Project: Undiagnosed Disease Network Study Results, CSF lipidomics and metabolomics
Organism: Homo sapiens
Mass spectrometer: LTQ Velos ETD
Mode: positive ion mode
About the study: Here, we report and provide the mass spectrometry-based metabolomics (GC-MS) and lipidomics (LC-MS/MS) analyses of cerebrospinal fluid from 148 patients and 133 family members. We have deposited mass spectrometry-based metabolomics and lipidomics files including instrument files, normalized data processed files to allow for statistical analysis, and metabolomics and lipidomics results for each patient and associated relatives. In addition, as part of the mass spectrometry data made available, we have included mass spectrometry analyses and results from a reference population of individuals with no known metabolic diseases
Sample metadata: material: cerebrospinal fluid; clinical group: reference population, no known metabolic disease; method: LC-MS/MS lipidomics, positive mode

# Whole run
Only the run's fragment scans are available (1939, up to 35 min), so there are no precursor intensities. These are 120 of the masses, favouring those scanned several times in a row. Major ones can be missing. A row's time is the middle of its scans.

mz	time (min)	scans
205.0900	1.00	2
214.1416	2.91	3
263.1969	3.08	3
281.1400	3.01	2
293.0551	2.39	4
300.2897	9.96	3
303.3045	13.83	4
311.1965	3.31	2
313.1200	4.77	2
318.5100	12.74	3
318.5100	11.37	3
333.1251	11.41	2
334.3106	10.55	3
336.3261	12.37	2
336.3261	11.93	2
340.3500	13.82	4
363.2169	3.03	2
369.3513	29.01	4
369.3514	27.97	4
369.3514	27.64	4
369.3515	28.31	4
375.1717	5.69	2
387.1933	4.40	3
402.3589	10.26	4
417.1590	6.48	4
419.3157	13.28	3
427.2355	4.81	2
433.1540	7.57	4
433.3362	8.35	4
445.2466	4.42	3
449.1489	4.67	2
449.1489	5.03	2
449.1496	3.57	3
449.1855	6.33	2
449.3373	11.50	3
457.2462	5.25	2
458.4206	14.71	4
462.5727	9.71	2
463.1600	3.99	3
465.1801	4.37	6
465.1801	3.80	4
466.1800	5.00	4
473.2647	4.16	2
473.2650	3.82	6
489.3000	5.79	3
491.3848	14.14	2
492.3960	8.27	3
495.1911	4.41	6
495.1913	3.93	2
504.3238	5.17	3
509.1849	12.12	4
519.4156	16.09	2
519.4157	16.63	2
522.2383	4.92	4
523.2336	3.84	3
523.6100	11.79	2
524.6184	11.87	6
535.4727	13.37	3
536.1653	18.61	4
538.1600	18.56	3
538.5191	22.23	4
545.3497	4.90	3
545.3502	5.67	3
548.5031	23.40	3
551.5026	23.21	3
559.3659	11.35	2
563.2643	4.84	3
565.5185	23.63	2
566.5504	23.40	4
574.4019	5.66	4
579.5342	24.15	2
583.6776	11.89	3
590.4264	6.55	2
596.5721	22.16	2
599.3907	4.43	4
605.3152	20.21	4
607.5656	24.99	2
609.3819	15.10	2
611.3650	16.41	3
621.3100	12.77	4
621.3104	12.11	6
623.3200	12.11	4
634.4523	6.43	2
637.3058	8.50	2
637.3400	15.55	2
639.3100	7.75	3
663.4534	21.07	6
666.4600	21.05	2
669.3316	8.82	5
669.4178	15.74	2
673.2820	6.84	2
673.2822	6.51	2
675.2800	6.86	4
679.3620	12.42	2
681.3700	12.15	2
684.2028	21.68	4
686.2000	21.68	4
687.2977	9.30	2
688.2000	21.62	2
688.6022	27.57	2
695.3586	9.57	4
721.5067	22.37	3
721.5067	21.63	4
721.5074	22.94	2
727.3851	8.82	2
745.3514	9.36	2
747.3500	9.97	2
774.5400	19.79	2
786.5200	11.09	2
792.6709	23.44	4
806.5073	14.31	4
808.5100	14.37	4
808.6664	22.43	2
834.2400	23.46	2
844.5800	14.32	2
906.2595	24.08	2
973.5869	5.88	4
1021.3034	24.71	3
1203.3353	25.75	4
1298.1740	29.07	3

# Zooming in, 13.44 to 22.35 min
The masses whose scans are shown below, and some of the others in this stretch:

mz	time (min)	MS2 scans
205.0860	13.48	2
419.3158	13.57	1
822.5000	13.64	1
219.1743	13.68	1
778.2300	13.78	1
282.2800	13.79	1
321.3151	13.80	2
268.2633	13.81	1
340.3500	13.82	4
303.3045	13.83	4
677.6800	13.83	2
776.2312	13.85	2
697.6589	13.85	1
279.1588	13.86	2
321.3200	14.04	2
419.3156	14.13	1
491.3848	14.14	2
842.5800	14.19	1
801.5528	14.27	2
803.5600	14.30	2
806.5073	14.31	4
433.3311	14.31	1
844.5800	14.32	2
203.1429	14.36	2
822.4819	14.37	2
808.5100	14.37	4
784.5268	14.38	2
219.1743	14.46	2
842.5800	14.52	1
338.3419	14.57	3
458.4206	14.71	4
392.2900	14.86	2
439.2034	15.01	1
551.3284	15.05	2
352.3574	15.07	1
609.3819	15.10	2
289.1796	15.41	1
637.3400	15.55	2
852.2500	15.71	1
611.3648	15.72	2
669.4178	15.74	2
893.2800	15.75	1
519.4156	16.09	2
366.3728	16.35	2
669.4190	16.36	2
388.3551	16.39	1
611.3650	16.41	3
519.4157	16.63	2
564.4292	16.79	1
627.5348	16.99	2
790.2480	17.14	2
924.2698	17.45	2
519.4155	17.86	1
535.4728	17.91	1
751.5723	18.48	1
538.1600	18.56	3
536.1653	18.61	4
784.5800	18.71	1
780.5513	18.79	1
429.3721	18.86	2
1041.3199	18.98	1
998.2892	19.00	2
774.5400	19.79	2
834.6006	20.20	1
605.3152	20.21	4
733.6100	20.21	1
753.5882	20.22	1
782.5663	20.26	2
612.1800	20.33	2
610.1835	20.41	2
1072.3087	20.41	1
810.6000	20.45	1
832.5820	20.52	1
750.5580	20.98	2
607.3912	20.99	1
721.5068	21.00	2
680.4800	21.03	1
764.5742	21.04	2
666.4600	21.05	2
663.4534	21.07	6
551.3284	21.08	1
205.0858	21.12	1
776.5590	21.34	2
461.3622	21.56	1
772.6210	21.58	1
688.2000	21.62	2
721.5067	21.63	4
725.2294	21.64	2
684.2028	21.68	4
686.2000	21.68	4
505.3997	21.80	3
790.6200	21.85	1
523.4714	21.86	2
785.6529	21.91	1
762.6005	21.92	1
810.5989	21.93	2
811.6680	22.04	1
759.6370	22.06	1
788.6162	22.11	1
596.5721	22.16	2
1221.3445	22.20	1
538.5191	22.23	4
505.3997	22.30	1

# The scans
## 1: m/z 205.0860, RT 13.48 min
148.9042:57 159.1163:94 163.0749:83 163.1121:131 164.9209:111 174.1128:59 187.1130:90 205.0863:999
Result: Best ion formula, uncertain: C12H13O3+. A better scan would help confirm this.

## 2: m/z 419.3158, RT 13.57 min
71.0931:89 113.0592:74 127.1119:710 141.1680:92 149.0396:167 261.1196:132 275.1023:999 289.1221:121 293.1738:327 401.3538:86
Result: Best ion formula, uncertain: C26H43O4+. Much of the strong signal is not assigned to this ion.

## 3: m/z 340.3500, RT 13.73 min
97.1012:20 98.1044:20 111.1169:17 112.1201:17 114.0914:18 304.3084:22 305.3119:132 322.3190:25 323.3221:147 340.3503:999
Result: Low-mass fragments fit 114.0914 C6H12NO+, 111.1169 C8H15+, 97.1012 C7H13+.

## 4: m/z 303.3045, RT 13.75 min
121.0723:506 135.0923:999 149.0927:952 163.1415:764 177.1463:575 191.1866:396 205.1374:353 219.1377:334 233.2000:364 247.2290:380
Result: Ion formula C22H39+; adduct and structure open. A better scan would help confirm this. Much of the strong signal is not assigned to this ion.

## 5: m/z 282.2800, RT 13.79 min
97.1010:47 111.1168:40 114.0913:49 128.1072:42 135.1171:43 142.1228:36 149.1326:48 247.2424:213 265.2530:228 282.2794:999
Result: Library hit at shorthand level: FA 18:1 amide | C18H35NO | [M+H]+. Double-bond position and branching are not determined. Class: fatty acid amide.
Annotated peaks: m/z 97.1010 C7H13+; m/z 111.1168 C8H15+; m/z 114.0913 C6H12NO+; m/z 128.1072 C7H14NO+; m/z 135.1171 C10H15+; m/z 142.1228 C8H16NO+; m/z 149.1326 C11H17+; m/z 247.2424 C18H31+; m/z 265.2530 C18H33O+; m/z 282.2794 C18H36NO+ (precursor)

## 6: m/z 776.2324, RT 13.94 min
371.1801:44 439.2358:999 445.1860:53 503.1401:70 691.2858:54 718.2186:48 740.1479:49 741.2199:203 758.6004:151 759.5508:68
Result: Likely siloxane background ion. A better scan would help confirm this. Estimated probability 0.93.

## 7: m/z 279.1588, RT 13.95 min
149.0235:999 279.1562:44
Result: C16H23O4+; most likely C16H22O4 as [M+H]+. No structure assigned. Estimated probability 0.89. Class: Benzene and substituted derivatives.
Chance of each structure for C16H22O4 [M+H]+: Diisobutyl phthalate, CC(C)COC(=O)c1ccccc1C(=O)OCC(C)C (0.17); Dibutyl phthalate, CCCCOC(=O)c1ccccc1C(=O)OCCCC (0.09); Octyl hydrogen phthalate, CCCCCCCCOC(=O)c1ccccc1C(=O)O (0.08); none of these (0.66)
Annotated peaks: m/z 149.0235 C8H5O3+; m/z 279.1562 C16H23O4+ (precursor)

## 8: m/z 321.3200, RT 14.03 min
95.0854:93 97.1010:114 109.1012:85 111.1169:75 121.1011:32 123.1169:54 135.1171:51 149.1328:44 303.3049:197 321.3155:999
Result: Low-mass fragments fit 121.1011 C9H13+, 111.1169 C8H15+, 109.1012 C8H13+, 97.1010 C7H13+, 95.0854 C7H11+.

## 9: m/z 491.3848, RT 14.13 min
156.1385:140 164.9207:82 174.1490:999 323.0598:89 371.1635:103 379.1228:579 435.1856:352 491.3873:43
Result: Low-mass fragments fit 174.1490 C9H20NO2+, 156.1385 C9H18NO+.

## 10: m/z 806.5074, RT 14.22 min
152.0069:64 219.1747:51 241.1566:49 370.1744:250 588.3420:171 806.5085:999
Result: [M+Na]+ of C48H69N3O6; a weak lead is CC(C)Cc1cc(Cn2c(=O)n(Cc3cc(CC(C)C)c(O)c(C(C)(C)C)c3)c(=O)n(Cc3cc(CC(C)C)c(O)c(C(C)(C)C)c3)c2=O)cc(C(C)(C)C)c1O or something close to it. Estimated probability 0.51. Class: Benzene and substituted derivatives.
Annotated peaks: m/z 152.0069 C3H3N3NaO3+; m/z 219.1747 C15H23O+; m/z 241.1566 C15H22NaO+; m/z 370.1744 C18H25N3NaO4+; m/z 806.5085 C48H69N3NaO6+ (precursor)

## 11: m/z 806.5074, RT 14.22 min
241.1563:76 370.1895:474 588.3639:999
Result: C48H69N3NaO6+; most likely C48H69N3O6 as [M+Na]+. No structure assigned. Estimated probability 0.75. Class: Benzene and substituted derivatives. A better scan would help confirm this.
Annotated peaks: m/z 241.1563 C15H22NaO+; m/z 370.1895 C22H25N3NaO+; m/z 588.3639 C35H51NNaO5+

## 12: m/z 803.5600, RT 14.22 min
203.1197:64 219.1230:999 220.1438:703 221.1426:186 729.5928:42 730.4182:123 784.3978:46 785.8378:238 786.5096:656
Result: Best ion formula, uncertain: C48H73N4O6+. What was isolated is the M+2 isotope of that ion. Estimated probability 0.51.

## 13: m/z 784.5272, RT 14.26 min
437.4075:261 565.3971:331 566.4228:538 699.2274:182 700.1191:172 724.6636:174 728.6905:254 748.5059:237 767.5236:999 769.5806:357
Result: Appears at about the same time as scan 10, and together they fit one molecule, C48H69N3O6, as [M+Na]+ there and [M+H]+ here. That would make the ion C48H70N3O6+.

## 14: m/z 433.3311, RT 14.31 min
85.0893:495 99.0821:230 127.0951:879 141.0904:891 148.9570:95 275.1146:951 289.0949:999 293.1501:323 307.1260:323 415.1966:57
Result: Best ion formula, uncertain: C27H45O4+. A better scan would help confirm this. Much of the strong signal is not assigned to this ion.

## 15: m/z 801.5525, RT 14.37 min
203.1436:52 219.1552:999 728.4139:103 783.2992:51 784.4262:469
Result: Appears at about the same time as scan 10, and the two masses fit one molecule, C48H69N3O6, as [M+Na]+ there and [M+NH4]+ here. That would make the ion C48H73N4O6+.

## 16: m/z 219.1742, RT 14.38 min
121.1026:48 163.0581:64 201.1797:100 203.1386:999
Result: Best ion formula, uncertain: C15H23O+. A better scan would help confirm this. Much of the strong signal is not assigned to this ion.

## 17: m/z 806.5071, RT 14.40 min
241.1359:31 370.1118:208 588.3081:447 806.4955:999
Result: C48H69N3NaO6+; most likely C48H69N3O6 as [M+Na]+. No structure assigned. Estimated probability 0.75. Class: Benzene and substituted derivatives. A better scan would help confirm this.
Annotated peaks: m/z 370.1118 C26H14N2O+•

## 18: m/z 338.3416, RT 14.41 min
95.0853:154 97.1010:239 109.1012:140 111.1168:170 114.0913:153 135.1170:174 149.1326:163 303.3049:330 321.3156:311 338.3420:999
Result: C22H44NO+; most likely C22H43NO as [M+H]+. No structure assigned. Estimated probability 0.97. Class: Fatty Acyls.
Annotated peaks: m/z 95.0853 C7H11+; m/z 97.1010 C7H13+; m/z 109.1012 C8H13+; m/z 111.1168 C8H15+; m/z 114.0913 C6H12NO+; m/z 135.1170 C10H15+; m/z 149.1326 C11H17+; m/z 303.3049 C22H39+; m/z 321.3156 C22H41O+; m/z 338.3420 C22H44NO+ (precursor)

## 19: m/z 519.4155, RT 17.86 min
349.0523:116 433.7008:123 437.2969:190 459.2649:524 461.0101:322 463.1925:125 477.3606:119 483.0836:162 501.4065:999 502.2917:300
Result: Best ion formula, uncertain: C31H55N2O4+.

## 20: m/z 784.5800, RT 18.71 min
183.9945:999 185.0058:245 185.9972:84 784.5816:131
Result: A weak lead: PC 36:4, C44H80NO8P, [M+H]+. What was isolated is the M+2 isotope of that ion. Estimated probability 0.57.

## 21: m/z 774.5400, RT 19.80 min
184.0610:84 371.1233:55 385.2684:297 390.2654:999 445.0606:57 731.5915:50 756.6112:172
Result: Best ion formula, uncertain: C45H77NO7P+. A better scan would help confirm this. Estimated probability 0.69.
Annotated peaks: m/z 184.0610 C8H10NO4+; m/z 390.2654 C23H36NO4+

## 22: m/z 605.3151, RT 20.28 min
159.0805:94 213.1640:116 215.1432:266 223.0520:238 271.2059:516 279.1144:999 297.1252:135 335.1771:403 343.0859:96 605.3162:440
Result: [M+H]+, C33H50O6P2, CC(C)(C)c1ccc(OP2OCC3(CO2)COP(Oc2ccc(C(C)(C)C)cc2C(C)(C)C)OC3)c(C(C)(C)C)c1, Bis (2,4-di-tert-butylphenyl) pentaerythritol diphosphite [level 2] Regioisomers cannot be ruled out by MS2.
Annotated peaks: m/z 159.0805 C11H11O+; m/z 213.1640 C16H21+; m/z 215.1432 C15H19O+; m/z 223.0520 C11H12O3P+; m/z 271.2059 C19H27O+; m/z 279.1144 C15H20O3P+; m/z 335.1771 C19H28O3P+; m/z 605.3162 C33H51O6P2+ (precursor)

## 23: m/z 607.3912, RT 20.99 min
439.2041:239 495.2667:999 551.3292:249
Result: C38H56O4P+; most likely C38H55O4P as [M+H]+. No structure assigned. Estimated probability 0.88. Class: Organic phosphoric acids and derivatives.
Chance of each structure for C38H55O4P [M+H]+: CC(C)(C)c1ccc(OP(=O)(Oc2ccc(C(C)(C)C)cc2C(C)(C)C)Oc2ccc(C(C)(C)C)cc2C(C)(C)C)cc1 (in silico) (0.16); (2-tert-butylphenyl) bis(2,4-ditert-butylphenyl) phosphate, CC(C)(C)c1ccc(OP(=O)(Oc2ccccc2C(C)(C)C)Oc2ccc(C(C)(C)C)cc2C(C)(C)C)c(C(C)(C)C)c1 (0.04); none of these (0.80)
Annotated peaks: m/z 439.2041 C26H32O4P+; m/z 495.2667 C30H40O4P+; m/z 551.3292 C34H48O4P+

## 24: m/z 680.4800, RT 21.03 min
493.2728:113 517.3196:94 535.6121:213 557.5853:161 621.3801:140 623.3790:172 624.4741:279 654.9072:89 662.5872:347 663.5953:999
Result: Best ion formula, uncertain: C42H67NO4P+. This ion alone may not settle the call. Much of the strong signal is not assigned to this ion.

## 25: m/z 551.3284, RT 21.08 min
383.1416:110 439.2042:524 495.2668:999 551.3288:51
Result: C34H48O4P+; most likely C34H47O4P as [M+H]+. No structure assigned. Estimated probability 0.75.
Chance of each structure for C34H47O4P [M+H]+: bis(2,4-ditert-butylphenyl) phenyl phosphate, CC(C)(C)c1ccc(OP(=O)(Oc2ccccc2)Oc2ccc(C(C)(C)C)cc2C(C)(C)C)c(C(C)(C)C)c1 (0.28); CC(C)(C)c1ccc(OP(=O)(Oc2ccc(C(C)(C)C)cc2)Oc2ccc(C(C)(C)C)cc2C(C)(C)C)cc1 (in silico) (0.03); none of these (0.69)
Annotated peaks: m/z 383.1416 C22H24O4P+; m/z 439.2042 C26H32O4P+; m/z 495.2668 C30H40O4P+; m/z 551.3288 C34H48O4P+ (precursor)

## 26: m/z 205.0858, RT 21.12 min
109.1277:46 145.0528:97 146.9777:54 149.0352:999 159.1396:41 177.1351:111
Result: Best ion formula, uncertain: C12H13O3+. A better scan would help confirm this. Much of the strong signal is not assigned to this ion.

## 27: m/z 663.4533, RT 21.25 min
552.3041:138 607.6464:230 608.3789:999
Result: Ion formula C42H64O4P+; adduct and structure open. A better scan would help confirm this. Much of the strong signal is not assigned to this ion.

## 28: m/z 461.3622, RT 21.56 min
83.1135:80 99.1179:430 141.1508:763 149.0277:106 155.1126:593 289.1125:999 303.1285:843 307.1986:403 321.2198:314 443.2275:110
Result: Ion formula C29H49O4+; adduct and structure open. A better scan would help confirm this. Much of the strong signal is not assigned to this ion.

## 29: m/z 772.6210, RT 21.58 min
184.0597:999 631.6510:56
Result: A weak lead: PC 36:0, C44H88NO8P, [M+H-H2O]+. Estimated probability 0.69.
Annotated peaks: m/z 184.0597 C8H10NO4+

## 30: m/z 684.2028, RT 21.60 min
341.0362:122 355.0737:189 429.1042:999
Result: Likely siloxane background ion. A better scan would help confirm this. Estimated probability 0.93.

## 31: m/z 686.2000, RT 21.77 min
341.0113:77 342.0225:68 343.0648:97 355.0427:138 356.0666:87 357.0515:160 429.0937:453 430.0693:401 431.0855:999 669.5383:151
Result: Likely siloxane background ion. A better scan would help confirm this. Estimated probability 0.93.

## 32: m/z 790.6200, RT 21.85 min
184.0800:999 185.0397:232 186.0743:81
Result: Best ion formula, uncertain: C47H84NO8+. A better scan would help confirm this.

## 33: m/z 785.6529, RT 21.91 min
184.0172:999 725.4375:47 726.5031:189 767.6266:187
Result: Ion formula C45H90N2O6P+; adduct and structure open. A better scan would help confirm this.

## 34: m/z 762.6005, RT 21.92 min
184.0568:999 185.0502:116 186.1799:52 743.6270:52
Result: Best ion formula, uncertain: C42H85NO8P+. A better scan would help confirm this.

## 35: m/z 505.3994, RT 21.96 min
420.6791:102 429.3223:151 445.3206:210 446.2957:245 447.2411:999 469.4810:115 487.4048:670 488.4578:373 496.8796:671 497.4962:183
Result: Best ion formula, uncertain: C30H53N2O4+. A better scan would help confirm this.

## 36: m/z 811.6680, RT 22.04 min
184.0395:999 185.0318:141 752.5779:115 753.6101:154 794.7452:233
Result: C47H92N2O6P+; most likely C47H91N2O6P as [M+H]+. No structure assigned. Estimated probability 0.78. Class: Sphingolipids. A better scan would help confirm this.
Annotated peaks: m/z 184.0395 C11H6NO2+; m/z 185.0318 C3H10N2O5P+

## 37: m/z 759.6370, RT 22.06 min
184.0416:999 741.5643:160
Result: Best ion formula, uncertain: C43H88N2O6P+. A better scan would help confirm this. Much of the strong signal is not assigned to this ion.

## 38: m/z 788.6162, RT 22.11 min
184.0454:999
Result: Best ion formula, uncertain: C44H87NO8P+.

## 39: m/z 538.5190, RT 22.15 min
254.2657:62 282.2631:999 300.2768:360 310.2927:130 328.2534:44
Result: Ion formula C34H68NO3+; adduct and structure open. A better scan would help confirm this. Much of the strong signal is not assigned to this ion.

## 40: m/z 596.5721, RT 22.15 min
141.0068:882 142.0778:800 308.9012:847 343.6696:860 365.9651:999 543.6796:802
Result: Likely inorganic or metal-containing ion. Estimated probability 0.65.

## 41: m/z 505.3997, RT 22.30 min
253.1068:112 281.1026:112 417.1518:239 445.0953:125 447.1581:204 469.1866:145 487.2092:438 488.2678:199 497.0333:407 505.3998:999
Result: Best ion formula, uncertain: C30H53N2O4+. A better scan would help confirm this. Much of the strong signal is not assigned to this ion.

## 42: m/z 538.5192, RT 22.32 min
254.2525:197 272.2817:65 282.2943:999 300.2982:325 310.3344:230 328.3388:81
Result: Best ion formula, uncertain: C34H68NO3+.

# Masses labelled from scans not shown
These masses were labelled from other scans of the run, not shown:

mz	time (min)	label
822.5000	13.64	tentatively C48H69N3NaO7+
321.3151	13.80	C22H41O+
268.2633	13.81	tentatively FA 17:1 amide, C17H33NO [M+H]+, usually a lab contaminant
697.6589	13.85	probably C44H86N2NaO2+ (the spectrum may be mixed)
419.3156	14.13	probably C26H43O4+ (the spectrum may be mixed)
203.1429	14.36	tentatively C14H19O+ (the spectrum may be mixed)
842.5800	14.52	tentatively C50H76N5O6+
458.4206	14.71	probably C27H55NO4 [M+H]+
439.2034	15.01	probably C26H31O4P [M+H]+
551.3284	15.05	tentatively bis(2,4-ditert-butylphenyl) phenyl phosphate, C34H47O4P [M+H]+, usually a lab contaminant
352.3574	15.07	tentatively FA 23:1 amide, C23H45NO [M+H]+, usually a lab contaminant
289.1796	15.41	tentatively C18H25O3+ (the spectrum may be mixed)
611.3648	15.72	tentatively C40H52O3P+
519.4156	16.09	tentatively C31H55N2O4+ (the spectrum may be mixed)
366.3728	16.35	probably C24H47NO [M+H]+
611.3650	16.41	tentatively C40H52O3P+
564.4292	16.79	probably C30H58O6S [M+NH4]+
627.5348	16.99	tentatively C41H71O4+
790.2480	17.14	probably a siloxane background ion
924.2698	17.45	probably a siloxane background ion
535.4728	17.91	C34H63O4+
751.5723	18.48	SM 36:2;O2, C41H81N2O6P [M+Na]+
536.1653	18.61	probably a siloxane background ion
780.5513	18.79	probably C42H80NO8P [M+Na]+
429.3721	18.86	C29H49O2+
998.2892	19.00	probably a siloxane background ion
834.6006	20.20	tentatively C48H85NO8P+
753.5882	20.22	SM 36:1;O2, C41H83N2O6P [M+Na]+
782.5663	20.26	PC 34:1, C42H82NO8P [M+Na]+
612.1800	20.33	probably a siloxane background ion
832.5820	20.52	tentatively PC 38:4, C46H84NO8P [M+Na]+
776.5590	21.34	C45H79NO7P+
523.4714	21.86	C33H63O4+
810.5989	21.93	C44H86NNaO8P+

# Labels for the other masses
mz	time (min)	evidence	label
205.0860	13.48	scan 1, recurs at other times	tentatively C12H13O3+ (perhaps background, or a peak's tail)
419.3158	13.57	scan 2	tentatively C26H43O4+ (the spectrum may be mixed)
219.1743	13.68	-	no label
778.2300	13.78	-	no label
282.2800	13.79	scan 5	putatively FA 18:1 amide, C18H35NO [M+H]+, usually a lab contaminant
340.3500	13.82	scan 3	no label
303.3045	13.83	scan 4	probably C22H39+ (the spectrum may be mixed)
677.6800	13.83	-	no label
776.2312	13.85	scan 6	probably a siloxane background ion
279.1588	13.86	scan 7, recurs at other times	probably C16H22O4 [M+H]+ (perhaps background, or a peak's tail)
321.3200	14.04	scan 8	no label
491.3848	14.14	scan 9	no label
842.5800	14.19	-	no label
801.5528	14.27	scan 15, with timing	probably [M+NH4]+ of the molecule that gives 806.5073 (C48H69N3O6), usually a lab contaminant
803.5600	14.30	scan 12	perhaps an isotope peak of C48H73N4O6+
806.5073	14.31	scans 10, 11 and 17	tentatively CC(C)Cc1cc(Cn2c(=O)n(Cc3cc(CC(C)C)c(O)c(C(C)(C)C)c3)c(=O)n(Cc3cc(CC(C)C)c(O)c(C(C)(C)C)c3)c2=O)cc(C(C)(C)C)c1O or an isomer, C48H69N3O6 [M+Na]+, usually a lab contaminant
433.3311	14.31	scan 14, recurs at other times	tentatively C27H45O4+ (the spectrum may be mixed) (perhaps background, or a peak's tail)
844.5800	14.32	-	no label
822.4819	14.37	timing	probably [M+K]+ of the molecule that gives 806.5073 (C48H69N3O6), usually a lab contaminant
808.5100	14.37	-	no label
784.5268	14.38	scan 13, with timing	probably [M+H]+ of the molecule that gives 806.5073 (C48H69N3O6), usually a lab contaminant
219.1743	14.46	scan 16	tentatively C15H23O+ (the spectrum may be mixed)
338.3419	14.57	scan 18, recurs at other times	probably C22H43NO [M+H]+ (perhaps background, or a peak's tail)
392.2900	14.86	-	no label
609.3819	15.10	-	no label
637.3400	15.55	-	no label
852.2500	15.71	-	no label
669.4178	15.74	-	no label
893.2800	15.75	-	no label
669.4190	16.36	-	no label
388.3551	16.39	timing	probably [M+Na]+ of the molecule that gives 366.3728 (C24H47NO)
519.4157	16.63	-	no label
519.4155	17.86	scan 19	tentatively C31H55N2O4+
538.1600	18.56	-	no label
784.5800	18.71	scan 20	perhaps an isotope peak of C44H81NO8P+
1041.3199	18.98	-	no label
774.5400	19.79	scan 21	tentatively C45H77NO7P+
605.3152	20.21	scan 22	putatively Bis (2,4-di-tert-butylphenyl) pentaerythritol diphosphite, C33H50O6P2 [M+H]+, usually a lab contaminant
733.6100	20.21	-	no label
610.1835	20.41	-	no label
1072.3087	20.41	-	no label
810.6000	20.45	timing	probably [M+H]+ of the molecule that gives 832.5820 (tentatively PC 38:4)
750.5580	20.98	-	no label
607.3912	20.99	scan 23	probably C38H55O4P [M+H]+
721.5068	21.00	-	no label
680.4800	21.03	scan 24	tentatively C42H67NO4P+ (the spectrum may be mixed)
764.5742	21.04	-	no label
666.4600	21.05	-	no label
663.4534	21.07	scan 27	probably C42H64O4P+ (the spectrum may be mixed)
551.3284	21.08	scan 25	probably C34H47O4P [M+H]+
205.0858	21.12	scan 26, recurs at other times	tentatively C12H13O3+ (the spectrum may be mixed) (perhaps background, or a peak's tail)
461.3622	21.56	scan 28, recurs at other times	probably C29H49O4+ (the spectrum may be mixed) (perhaps background, or a peak's tail)
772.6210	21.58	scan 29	tentatively PC 36:0, C44H88NO8P [M+H-H2O]+
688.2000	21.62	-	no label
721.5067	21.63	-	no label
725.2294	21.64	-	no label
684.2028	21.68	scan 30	probably a siloxane background ion
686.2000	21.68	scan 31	probably a siloxane background ion
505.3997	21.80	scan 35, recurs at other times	tentatively C30H53N2O4+ (perhaps background, or a peak's tail)
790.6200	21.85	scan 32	tentatively C47H84NO8+
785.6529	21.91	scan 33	probably C45H90N2O6P+
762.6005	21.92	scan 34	tentatively C42H85NO8P+
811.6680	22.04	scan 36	probably C47H91N2O6P [M+H]+
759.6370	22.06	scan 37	tentatively C43H88N2O6P+ (the spectrum may be mixed)
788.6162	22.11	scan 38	tentatively C44H87NO8P+
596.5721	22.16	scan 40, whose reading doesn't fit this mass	no label
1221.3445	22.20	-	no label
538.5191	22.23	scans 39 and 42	probably C34H68NO3+ (the spectrum may be mixed)
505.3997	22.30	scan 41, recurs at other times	tentatively C30H53N2O4+ (the spectrum may be mixed) (perhaps background, or a peak's tail)

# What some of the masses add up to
- At 14.31 min, 4 masses probably come from one molecule, tentatively CC(C)Cc1cc(Cn2c(=O)n(Cc3cc(CC(C)C)c(O)c(C(C)(C)C)c3)c(=O)n(Cc3cc(CC(C)C)c(O)c(C(C)(C)C)c3)c2=O)cc(C(C)(C)C)c1O or an isomer (C48H69N3O6), usually a lab contaminant: 806.5073 [M+Na]+, 784.5268 [M+H]+, 801.5528 [M+NH4]+ and 822.4819 [M+K]+.
- At 16.35 min, 2 masses probably come from one molecule, C24H47NO: 366.3728 [M+H]+ and 388.3551 [M+Na]+.
- At 20.52 min, 2 masses probably come from one molecule, tentatively PC 38:4 (C46H84NO8P): 832.5820 [M+Na]+ and 810.6000 [M+H]+.